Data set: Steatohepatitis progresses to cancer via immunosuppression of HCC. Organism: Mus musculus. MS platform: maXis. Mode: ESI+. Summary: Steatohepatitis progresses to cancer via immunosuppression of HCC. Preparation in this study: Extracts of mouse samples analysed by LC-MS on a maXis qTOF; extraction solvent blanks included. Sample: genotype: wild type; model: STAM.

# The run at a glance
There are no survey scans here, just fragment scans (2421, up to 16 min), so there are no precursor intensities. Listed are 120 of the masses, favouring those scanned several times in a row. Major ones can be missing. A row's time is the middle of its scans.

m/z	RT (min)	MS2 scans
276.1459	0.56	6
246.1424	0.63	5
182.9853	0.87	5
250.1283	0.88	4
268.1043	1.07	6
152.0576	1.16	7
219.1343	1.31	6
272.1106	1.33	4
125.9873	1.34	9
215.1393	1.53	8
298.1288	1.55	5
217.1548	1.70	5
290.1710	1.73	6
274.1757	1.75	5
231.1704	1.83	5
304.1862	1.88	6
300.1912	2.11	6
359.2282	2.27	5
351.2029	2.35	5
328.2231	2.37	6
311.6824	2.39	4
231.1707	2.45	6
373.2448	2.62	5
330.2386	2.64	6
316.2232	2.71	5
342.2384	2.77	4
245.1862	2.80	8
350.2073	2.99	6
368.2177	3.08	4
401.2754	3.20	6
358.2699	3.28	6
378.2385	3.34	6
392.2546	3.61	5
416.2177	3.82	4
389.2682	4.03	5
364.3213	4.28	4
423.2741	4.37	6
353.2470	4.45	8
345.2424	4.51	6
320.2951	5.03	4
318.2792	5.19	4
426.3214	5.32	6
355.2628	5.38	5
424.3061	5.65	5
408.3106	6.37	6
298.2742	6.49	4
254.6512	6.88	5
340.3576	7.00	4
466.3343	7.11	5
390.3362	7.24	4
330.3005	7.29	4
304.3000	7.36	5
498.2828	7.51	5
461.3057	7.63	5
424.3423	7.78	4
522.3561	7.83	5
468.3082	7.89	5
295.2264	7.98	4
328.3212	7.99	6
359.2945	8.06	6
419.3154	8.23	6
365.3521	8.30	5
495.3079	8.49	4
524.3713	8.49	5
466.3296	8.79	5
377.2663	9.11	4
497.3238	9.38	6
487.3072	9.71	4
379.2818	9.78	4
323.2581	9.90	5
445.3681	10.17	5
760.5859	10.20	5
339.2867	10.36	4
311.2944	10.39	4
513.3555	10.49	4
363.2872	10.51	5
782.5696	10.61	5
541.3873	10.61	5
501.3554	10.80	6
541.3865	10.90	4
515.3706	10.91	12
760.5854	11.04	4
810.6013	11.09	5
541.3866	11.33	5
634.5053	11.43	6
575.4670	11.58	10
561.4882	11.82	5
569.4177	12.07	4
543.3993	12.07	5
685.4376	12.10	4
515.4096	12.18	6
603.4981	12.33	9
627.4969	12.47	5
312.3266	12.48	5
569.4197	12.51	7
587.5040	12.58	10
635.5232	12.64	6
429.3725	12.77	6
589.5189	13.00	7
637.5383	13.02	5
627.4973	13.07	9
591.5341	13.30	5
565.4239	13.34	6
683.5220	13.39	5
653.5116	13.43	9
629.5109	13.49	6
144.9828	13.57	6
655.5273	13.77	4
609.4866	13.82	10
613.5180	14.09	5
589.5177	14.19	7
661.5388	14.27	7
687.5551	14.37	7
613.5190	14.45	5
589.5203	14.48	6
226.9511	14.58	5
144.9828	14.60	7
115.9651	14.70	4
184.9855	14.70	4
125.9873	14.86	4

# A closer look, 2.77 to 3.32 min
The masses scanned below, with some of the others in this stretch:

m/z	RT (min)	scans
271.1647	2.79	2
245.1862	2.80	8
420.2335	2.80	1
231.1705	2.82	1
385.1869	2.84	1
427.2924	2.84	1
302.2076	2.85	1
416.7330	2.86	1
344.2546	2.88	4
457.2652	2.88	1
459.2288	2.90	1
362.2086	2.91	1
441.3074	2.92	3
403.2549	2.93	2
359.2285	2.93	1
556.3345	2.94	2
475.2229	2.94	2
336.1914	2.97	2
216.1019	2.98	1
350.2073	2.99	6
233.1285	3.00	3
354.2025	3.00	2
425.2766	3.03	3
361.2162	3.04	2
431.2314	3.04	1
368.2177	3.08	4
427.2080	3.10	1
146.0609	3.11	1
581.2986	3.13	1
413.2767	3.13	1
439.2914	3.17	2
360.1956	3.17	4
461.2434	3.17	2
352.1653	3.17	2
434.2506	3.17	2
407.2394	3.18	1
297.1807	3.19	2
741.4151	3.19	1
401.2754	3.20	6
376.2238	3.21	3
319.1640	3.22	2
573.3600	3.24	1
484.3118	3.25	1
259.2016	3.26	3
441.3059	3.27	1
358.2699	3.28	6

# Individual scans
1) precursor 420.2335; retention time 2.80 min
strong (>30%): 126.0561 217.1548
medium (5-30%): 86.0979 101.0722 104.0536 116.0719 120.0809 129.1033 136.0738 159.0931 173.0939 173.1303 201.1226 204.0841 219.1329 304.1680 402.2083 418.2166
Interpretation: Neutral losses: C8H13NO5 to 217.1548. Small ions: 129.1033 C6H13N2O+, 126.0561 C6H8NO2+, 120.0809 C8H10N+, 116.0719 C5H10NO2+. Formula: undetermined. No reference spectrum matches.

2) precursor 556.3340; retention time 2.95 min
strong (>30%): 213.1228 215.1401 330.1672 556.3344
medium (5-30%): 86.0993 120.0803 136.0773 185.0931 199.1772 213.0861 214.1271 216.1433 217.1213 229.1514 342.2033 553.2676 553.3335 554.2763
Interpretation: Ion C26H46N5O8+, likely [M+H]+ of C26H45N5O8; structure open. Estimated probability 0.94.
Ranked candidates for C26H45N5O8 [M+H]+:
- CCC(C)C(N)C(=O)NC(C(=O)NC(CC(=O)O)C(=O)N1CCCC1C(=O)NC(C(=O)O)C(C)C)C(C)CC (in silico) (7%)
- CCC(C)C(NC(=O)C(N)CC(C)C)C(=O)NC(CC(=O)O)C(=O)N1CCCC1C(=O)NC(C(=O)O)C(C)C (in silico) (4%)
- CC(C)CC(N)C(=O)NC(CC(C)C)C(=O)NC(CC(=O)O)C(=O)N1CCCC1C(=O)NC(C(=O)O)C(C)C (in silico) (3%)
- not listed (86%)
Peaks:
- m/z 556.3344 precursor
- m/z 342.2033 C16H28N3O5+
- m/z 330.1672 C14H24N3O6+
- m/z 215.1401 C10H19N2O3+
- m/z 213.1228 C8H15N5O2+•
- m/z 185.0931 C8H13N2O3+
- m/z 120.0803 C8H10N+

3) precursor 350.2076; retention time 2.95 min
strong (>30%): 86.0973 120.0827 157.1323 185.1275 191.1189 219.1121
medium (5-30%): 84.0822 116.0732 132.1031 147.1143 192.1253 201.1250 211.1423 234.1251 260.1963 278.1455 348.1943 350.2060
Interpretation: Ion formula C18H28N3O4+; adduct and structure open.

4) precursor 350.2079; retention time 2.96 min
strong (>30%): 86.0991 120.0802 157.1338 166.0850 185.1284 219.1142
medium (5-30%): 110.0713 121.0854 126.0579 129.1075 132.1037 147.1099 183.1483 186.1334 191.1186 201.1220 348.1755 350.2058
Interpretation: Ion C18H28N3O4+, likely [M+H]+ of C18H27N3O4; structure open. Estimated probability 0.76.
Ranked candidates for C18H27N3O4 [M+H]+:
- Leu-Ala-Phe, CC(C)CC(N)C(=O)NC(C)C(=O)NC(Cc1ccccc1)C(=O)O (15%)
- Ala-Leu-Phe, CC(C)CC(NC(=O)C(C)N)C(=O)NC(Cc1ccccc1)C(=O)O (10%)
- Ala-Ile-Phe, CCC(C)C(NC(=O)C(C)N)C(=O)NC(Cc1ccccc1)C(=O)O (6%)
- Ile-Ala-Phe, CCC(C)C(N)C(=O)NC(C)C(=O)NC(Cc1ccccc1)C(=O)O (4%)
- not listed (65%)
Peaks:
- m/z 350.2058 precursor
- m/z 219.1142 C12H15N2O2+
- m/z 191.1186 C11H15N2O+
- m/z 185.1284 C9H17N2O2+
- m/z 157.1338 C8H17N2O+
- m/z 120.0802 C8H10N+
- m/z 110.0713 C5H8N3+

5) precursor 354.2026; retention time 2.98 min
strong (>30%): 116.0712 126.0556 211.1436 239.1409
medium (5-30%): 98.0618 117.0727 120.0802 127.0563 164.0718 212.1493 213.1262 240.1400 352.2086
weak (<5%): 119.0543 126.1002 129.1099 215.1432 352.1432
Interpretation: Ion C17H28N3O5+, likely [M+H]+ of C17H27N3O5; structure open. This scan alone may not settle the call. Estimated probability 0.75.
Ranked candidates for C17H27N3O5 [M+H]+:
- CC=C(NC(C)=O)C(=O)NC(C(=O)N1CCCC1C(=O)O)C(C)CC (in silico) (6%)
- CC=C(NC(C)=O)C(=O)NC(CC(C)C)C(=O)N1CCCC1C(=O)O (in silico) (4%)
- not listed (90%)
Peaks:
- m/z 240.1400 C16H18NO+
- m/z 239.1409 C12H19N2O3+
- m/z 215.1432 C15H19O+
- m/z 164.0718 C9H10NO2+
- m/z 126.0556 C6H8NO2+
- m/z 116.0712 C5H10NO2+

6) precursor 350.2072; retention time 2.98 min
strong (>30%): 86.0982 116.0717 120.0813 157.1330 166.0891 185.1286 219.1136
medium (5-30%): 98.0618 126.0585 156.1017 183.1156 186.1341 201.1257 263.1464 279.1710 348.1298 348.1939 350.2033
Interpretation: Ion C18H28N3O4+, likely [M+H]+ of C18H27N3O4; structure open.

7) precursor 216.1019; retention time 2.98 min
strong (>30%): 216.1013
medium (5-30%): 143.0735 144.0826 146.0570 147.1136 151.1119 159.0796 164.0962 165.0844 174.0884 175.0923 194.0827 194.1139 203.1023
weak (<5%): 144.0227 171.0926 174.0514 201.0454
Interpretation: Ion C13H14NO2+, likely [M+H]+ of C13H13NO2; structure open.

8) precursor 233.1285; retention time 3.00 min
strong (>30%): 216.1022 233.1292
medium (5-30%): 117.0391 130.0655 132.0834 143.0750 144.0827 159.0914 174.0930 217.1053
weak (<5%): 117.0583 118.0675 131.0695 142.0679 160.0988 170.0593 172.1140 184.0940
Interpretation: Putatively Tryptophan ethyl ester (C13H16N2O2, [M+H]+): CCOC(=O)C(N)Cc1c[nH]c2ccccc12.
Peaks:
- m/z 233.1292 precursor
- m/z 216.1022 C13H14NO2+ (loss of NH3)
- m/z 159.0914 C10H11N2+ tryptophan immonium
- m/z 130.0655 C9H8N+ indolylmethyl (quinolinium)

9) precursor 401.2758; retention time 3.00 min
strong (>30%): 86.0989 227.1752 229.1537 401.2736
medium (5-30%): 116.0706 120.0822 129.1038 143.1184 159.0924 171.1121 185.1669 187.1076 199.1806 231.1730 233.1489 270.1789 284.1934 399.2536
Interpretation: Small ions: 159.0924 C10H11N2+, 143.1184 C7H15N2O+, 116.0706 C5H10NO2+. Often a marker: 159.0924 (tryptophan immonium); isomers are possible. Formula: undetermined. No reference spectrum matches.

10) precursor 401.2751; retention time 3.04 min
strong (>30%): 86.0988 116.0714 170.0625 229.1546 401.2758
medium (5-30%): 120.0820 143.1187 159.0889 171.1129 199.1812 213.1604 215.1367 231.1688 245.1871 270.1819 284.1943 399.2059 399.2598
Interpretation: Ion C19H37N4O5+, likely [M+H]+ of C19H36N4O5; structure open. Estimated probability 0.89.
Peaks:
- m/z 401.2758 precursor
- m/z 270.1819 C13H24N3O3+
- m/z 245.1871 C12H25N2O3+
- m/z 229.1546 C11H21N2O3+
- m/z 213.1604 C11H21N2O2+
- m/z 199.1812 C11H23N2O+
- m/z 171.1129 C8H15N2O2+
- m/z 159.0889 C5H11N4O2+
- m/z 143.1187 C7H15N2O+
- m/z 120.0820 C8H10N+
- m/z 116.0714 C5H10NO2+

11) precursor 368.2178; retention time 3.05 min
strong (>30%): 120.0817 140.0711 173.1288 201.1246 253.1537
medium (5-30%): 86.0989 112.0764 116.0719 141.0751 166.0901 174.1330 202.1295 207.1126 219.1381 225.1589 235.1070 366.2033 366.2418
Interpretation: Ion C18H30N3O5+, likely [M+H]+ of C18H29N3O5; structure open. Estimated probability 0.90. Class: Polypeptides.
Ranked candidates for C18H29N3O5 [M+H]+:
- CCC(C)C(NC(=O)C1CCCN1C(C)=O)C(=O)N1CCCC1C(=O)O (in silico) (13%)
- CC(=O)N1CCCC1C(=O)NC(CC(C)C)C(=O)N1CCCC1C(=O)O (in silico) (6%)
- not listed (81%)
Peaks:
- m/z 219.1381 C14H19O2+
- m/z 207.1126 C11H15N2O2+
- m/z 201.1246 C9H17N2O3+
- m/z 173.1288 C8H17N2O2+
- m/z 140.0711 C7H10NO2+
- m/z 120.0817 C8H10N+
- m/z 116.0719 C5H10NO2+
- m/z 112.0764 C6H10NO+

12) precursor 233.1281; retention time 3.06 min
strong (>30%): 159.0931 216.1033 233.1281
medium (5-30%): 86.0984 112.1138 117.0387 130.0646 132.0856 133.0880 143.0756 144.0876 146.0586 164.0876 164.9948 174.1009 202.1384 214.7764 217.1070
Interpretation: Ion C13H17N2O2+, likely [M+H]+ of C13H16N2O2; structure open. Estimated probability 0.88.
Ranked candidates for C13H16N2O2 [M+H]+:
- Tryptophan ethyl ester, CCOC(=O)C(N)Cc1c[nH]c2ccccc12 (14%)
- not listed (86%)
Peaks:
- m/z 233.1281 precursor
- m/z 216.1033 C13H14NO2+ (loss of NH3)
- m/z 159.0931 C10H11N2+ (loss of C3H6O2)
- m/z 130.0646 C9H8N+

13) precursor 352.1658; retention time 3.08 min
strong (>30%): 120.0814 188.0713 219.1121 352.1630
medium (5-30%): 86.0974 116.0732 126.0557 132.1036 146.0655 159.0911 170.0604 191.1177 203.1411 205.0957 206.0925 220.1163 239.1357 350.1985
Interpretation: Tentatively Trp-Phe, NC(Cc1c[nH]c2ccccc12)C(=O)NC(Cc1ccccc1)C(=O)O or a related isomer (C20H21N3O3, [M+H]+). This scan alone may not settle the call. Estimated probability 0.52.
Ranked candidates for C20H21N3O3 [M+H]+:
- Trp-Phe, NC(Cc1c[nH]c2ccccc12)C(=O)NC(Cc1ccccc1)C(=O)O (12%)
- H-phe-trp-oh, NC(Cc1ccccc1)C(=O)NC(Cc1c[nH]c2ccccc12)C(=O)O (9%)
- not listed (79%)
Peaks:
- m/z 352.1630 precursor
- m/z 206.0925 C10H12N3O2+
- m/z 191.1177 C11H15N2O+
- m/z 188.0713 C11H10NO2+
- m/z 170.0604 C11H8NO+
- m/z 126.0557 C6H8NO2+
- m/z 120.0814 C8H10N+
- m/z 86.0974 C5H12N+

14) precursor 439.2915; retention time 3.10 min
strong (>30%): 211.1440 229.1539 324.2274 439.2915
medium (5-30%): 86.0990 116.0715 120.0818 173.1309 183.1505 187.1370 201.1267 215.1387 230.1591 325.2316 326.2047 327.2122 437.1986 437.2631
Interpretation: Ion formula C22H39N4O5+; adduct and structure open. This scan alone may not settle the call.

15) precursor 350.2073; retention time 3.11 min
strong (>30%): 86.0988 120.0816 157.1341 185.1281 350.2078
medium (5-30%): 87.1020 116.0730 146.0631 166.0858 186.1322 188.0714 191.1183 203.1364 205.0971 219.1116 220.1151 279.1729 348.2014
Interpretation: Tentatively Phe-Ala-Leu, CC(C)CC(NC(=O)C(C)NC(=O)C(N)Cc1ccccc1)C(=O)O or a related isomer (C18H27N3O4, [M+H]+). This scan alone may not settle the call. Estimated probability 0.54.
Ranked candidates for C18H27N3O4 [M+H]+:
- Phe-Ala-Leu, CC(C)CC(NC(=O)C(C)NC(=O)C(N)Cc1ccccc1)C(=O)O (13%)
- Phe-Ala-Ile, CCC(C)C(NC(=O)C(C)NC(=O)C(N)Cc1ccccc1)C(=O)O (8%)
- Ala-Phe-Leu, CC(C)CC(NC(=O)C(Cc1ccccc1)NC(=O)C(C)N)C(=O)O (5%)
- Leu-Ala-Phe, CC(C)CC(N)C(=O)NC(C)C(=O)NC(Cc1ccccc1)C(=O)O (5%)
- Ala-Leu-Phe, CC(C)CC(NC(=O)C(C)N)C(=O)NC(Cc1ccccc1)C(=O)O (4%)
- not listed (65%)
Peaks:
- m/z 350.2078 precursor
- m/z 205.0971 C11H13N2O2+
- m/z 191.1183 C11H15N2O+
- m/z 188.0714 C11H10NO2+
- m/z 185.1281 C9H17N2O2+
- m/z 157.1341 C8H17N2O+
- m/z 120.0816 C8H10N+

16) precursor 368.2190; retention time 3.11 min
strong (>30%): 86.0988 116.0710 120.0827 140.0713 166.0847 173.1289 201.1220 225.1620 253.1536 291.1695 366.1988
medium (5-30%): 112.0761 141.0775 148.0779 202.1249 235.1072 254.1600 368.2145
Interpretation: Best ion formula, uncertain: C18H30N3O5+. This scan alone may not settle the call.

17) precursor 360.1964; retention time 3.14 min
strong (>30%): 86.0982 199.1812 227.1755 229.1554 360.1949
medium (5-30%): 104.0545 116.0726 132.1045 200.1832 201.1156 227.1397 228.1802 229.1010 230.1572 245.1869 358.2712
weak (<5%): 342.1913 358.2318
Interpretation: Ion C16H30N3O4S+, likely [M+H]+ of C16H29N3O4S; structure open. Estimated probability 0.81.
Ranked candidates for C16H29N3O4S [M+H]+:
- Met-Pro-Ile, CCC(C)C(NC(=O)C1CCCN1C(=O)C(N)CCSC)C(=O)O (16%)
- Met-Pro-Leu, CSCCC(N)C(=O)N1CCCC1C(=O)NC(CC(C)C)C(=O)O (5%)
- not listed (79%)
Peaks:
- m/z 360.1949 precursor
- m/z 245.1869 C12H25N2O3+
- m/z 229.1554 C11H21N2O3+
- m/z 229.1010 C10H17N2O2S+
- m/z 227.1755 C12H23N2O2+
- m/z 227.1397 C11H19N2O3+
- m/z 199.1812 C11H23N2O+

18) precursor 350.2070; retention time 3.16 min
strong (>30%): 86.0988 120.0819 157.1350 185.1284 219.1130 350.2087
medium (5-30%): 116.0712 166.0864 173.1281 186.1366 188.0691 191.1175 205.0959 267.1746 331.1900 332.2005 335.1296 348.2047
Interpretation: Tentatively Ala-Leu-Phe, CC(C)CC(NC(=O)C(C)N)C(=O)NC(Cc1ccccc1)C(=O)O or a related isomer (C18H27N3O4, [M+H]+). Estimated probability 0.52.
Ranked candidates for C18H27N3O4 [M+H]+:
- Ala-Leu-Phe, CC(C)CC(NC(=O)C(C)N)C(=O)NC(Cc1ccccc1)C(=O)O (40%)
- Ala-Ile-Phe, CCC(C)C(NC(=O)C(C)N)C(=O)NC(Cc1ccccc1)C(=O)O (4%)
- Ala-Phe-Leu, CC(C)CC(NC(=O)C(Cc1ccccc1)NC(=O)C(C)N)C(=O)O (3%)
- not listed (53%)
Peaks:
- m/z 350.2087 precursor
- m/z 331.1900 C18H25N3O3+•
- m/z 267.1746 C17H21N3+•
- m/z 219.1130 C12H15N2O2+
- m/z 191.1175 C11H15N2O+
- m/z 185.1284 C9H17N2O2+
- m/z 173.1281 C8H17N2O2+
- m/z 166.0864 C9H12NO2+
- m/z 157.1350 C8H17N2O+
- m/z 120.0819 C8H10N+
- m/z 116.0712 C5H10NO2+

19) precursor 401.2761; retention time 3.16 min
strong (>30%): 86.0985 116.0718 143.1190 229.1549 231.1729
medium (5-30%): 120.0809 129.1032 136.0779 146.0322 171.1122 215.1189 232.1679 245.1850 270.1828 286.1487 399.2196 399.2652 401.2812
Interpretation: Ion C19H37N4O5+, likely [M+H]+ of C19H36N4O5; structure open. This scan alone may not settle the call. Estimated probability 0.89.
Peaks:
- m/z 401.2812 precursor
- m/z 270.1828 C13H24N3O3+
- m/z 229.1549 C11H21N2O3+
- m/z 215.1189 C13H15N2O+
- m/z 143.1190 C7H15N2O+
- m/z 129.1032 C6H13N2O+
- m/z 120.0809 C8H10N+
- m/z 116.0718 C5H10NO2+

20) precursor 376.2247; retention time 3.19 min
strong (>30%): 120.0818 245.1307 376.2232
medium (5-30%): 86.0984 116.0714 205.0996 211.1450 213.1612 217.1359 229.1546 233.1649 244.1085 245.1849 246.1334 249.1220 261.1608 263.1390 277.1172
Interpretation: Ion C20H30N3O4+, likely [M+H]+ of C20H29N3O4; structure open. This scan alone may not settle the call. Estimated probability 0.76.
Ranked candidates for C20H29N3O4 [M+H]+:
- Phe-Pro-Ile, CCC(C)C(NC(=O)C1CCCN1C(=O)C(N)Cc1ccccc1)C(=O)O (17%)
- Leu-Phe-Pro, CC(C)CC(N)C(=O)NC(Cc1ccccc1)C(=O)N1CCCC1C(=O)O (4%)
- Ile-Phe-Pro, CCC(C)C(N)C(=O)NC(Cc1ccccc1)C(=O)N1CCCC1C(=O)O (3%)
- not listed (76%)
Peaks:
- m/z 376.2232 precursor
- m/z 263.1390 C14H19N2O3+
- m/z 261.1608 C15H21N2O2+
- m/z 244.1085 C13H14N3O2+
- m/z 233.1649 C14H21N2O+
- m/z 229.1546 C11H21N2O3+
- m/z 213.1612 C11H21N2O2+
- m/z 211.1450 C11H19N2O2+
- m/z 120.0818 C8H10N+
- m/z 116.0714 C5H10NO2+

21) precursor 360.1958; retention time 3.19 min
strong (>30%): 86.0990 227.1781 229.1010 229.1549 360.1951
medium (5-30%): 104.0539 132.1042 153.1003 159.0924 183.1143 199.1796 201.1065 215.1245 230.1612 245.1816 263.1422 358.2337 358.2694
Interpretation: Ion C16H30N3O4S+, likely [M+H]+ of C16H29N3O4S; structure open. This scan alone may not settle the call. Estimated probability 0.70.
Ranked candidates for C16H29N3O4S [M+H]+:
- Met-Pro-Ile, CCC(C)C(NC(=O)C1CCCN1C(=O)C(N)CCSC)C(=O)O (24%)
- Met-Pro-Leu, CSCCC(N)C(=O)N1CCCC1C(=O)NC(CC(C)C)C(=O)O (4%)
- not listed (72%)
Peaks:
- m/z 360.1951 precursor
- m/z 263.1422 C11H23N2O3S+ (loss of C5H7NO)
- m/z 229.1549 C11H21N2O3+
- m/z 229.1010 C10H17N2O2S+
- m/z 201.1065 C9H17N2OS+
- m/z 183.1143 C9H15N2O2+
- m/z 159.0924 C10H11N2+
- m/z 104.0539 C4H10NS+

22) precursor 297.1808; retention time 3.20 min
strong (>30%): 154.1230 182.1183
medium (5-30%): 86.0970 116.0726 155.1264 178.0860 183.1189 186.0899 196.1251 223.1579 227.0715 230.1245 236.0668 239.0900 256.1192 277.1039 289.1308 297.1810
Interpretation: Ion C15H25N2O4+, likely [M+H]+ of C15H24N2O4; structure open. Estimated probability 0.84.
Peaks:
- m/z 297.1810 precursor
- m/z 182.1183 C10H16NO2+
- m/z 178.0860 C10H12NO2+
- m/z 154.1230 C9H16NO+
- m/z 86.0970 C5H12N+

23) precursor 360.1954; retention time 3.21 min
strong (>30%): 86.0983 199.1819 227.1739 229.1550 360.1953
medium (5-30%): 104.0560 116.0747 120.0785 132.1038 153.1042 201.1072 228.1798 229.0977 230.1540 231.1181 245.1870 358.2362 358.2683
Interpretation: Best ion formula, uncertain: C16H30N3O4S+. This scan alone may not settle the call.

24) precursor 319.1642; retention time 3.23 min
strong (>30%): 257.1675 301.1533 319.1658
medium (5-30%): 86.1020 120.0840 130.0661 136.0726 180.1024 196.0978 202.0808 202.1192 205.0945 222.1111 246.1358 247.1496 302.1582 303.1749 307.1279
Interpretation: Best ion formula, uncertain: C17H23N2O4+. This scan alone may not settle the call.

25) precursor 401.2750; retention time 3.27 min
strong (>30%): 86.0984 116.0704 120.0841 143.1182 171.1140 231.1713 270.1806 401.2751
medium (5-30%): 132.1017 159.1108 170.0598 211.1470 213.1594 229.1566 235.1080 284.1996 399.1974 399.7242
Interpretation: Ion C19H37N4O5+, likely [M+H]+ of C19H36N4O5; structure open. This scan alone may not settle the call. Estimated probability 0.79.
Peaks:
- m/z 401.2751 precursor
- m/z 270.1806 C13H24N3O3+
- m/z 231.1713 C11H23N2O3+
- m/z 229.1566 C11H21N2O3+
- m/z 213.1594 C11H21N2O2+
- m/z 171.1140 C8H15N2O2+
- m/z 170.0598 C11H8NO+
- m/z 143.1182 C7H15N2O+
- m/z 132.1017 C6H14NO2+
- m/z 116.0704 C5H10NO2+

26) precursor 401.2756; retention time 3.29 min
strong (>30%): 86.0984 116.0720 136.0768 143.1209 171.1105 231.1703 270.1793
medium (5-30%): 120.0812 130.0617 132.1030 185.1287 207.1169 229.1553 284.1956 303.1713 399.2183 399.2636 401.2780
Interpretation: Best ion formula, uncertain: C19H37N4O5+.

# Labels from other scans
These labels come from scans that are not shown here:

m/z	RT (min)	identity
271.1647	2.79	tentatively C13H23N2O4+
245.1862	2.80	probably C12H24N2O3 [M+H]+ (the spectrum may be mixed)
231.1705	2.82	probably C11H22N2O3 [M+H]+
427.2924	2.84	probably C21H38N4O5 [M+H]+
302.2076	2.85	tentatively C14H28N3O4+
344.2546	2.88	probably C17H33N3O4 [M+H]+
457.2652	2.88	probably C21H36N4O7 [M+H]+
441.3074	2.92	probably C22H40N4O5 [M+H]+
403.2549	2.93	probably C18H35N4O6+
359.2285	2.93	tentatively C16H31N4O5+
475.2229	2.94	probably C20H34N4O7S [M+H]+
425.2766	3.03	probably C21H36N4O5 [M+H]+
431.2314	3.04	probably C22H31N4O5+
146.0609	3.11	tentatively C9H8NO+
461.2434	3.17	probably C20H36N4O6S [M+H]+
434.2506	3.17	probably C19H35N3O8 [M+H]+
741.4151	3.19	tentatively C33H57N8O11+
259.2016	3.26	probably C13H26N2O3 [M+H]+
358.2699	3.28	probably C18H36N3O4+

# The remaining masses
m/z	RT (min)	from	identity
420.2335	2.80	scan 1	not assigned
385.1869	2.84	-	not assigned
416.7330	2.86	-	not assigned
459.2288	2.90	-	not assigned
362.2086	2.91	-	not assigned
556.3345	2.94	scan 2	probably C26H45N5O8 [M+H]+
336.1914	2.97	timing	probably [M+H-H2O]+ of the molecule that gives 354.2025 (C17H27N3O5)
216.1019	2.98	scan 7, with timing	probably [M+H-NH3]+ of the molecule that gives 233.1285 (putatively Tryptophan ethyl ester)
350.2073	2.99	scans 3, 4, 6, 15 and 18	tentatively Phe-Ala-Leu or an isomer, C18H27N3O4 [M+H]+
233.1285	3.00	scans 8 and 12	putatively Tryptophan ethyl ester, C13H16N2O2 [M+H]+
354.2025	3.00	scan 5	probably C17H27N3O5 [M+H]+
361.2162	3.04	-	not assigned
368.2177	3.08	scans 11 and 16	probably C18H29N3O5 [M+H]+
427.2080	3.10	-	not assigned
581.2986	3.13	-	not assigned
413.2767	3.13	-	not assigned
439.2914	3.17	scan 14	probably C22H39N4O5+
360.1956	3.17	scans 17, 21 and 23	probably C16H29N3O4S [M+H]+
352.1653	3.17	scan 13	tentatively Trp-Phe or an isomer, C20H21N3O3 [M+H]+
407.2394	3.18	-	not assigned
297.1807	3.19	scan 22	probably C15H24N2O4 [M+H]+
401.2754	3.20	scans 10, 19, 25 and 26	probably C19H36N4O5 [M+H]+
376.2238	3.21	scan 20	probably C20H29N3O4 [M+H]+
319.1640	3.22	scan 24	tentatively C17H23N2O4+
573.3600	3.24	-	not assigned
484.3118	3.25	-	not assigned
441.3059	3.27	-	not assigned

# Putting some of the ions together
- At 3.00 min, 2 masses probably come from one molecule, putatively Tryptophan ethyl ester (C13H16N2O2): 233.1285 [M+H]+ and 216.1019 [M+H-NH3]+.
- At 3.00 min, 2 masses probably come from one molecule, C17H27N3O5: 354.2025 [M+H]+ and 336.1914 [M+H-H2O]+.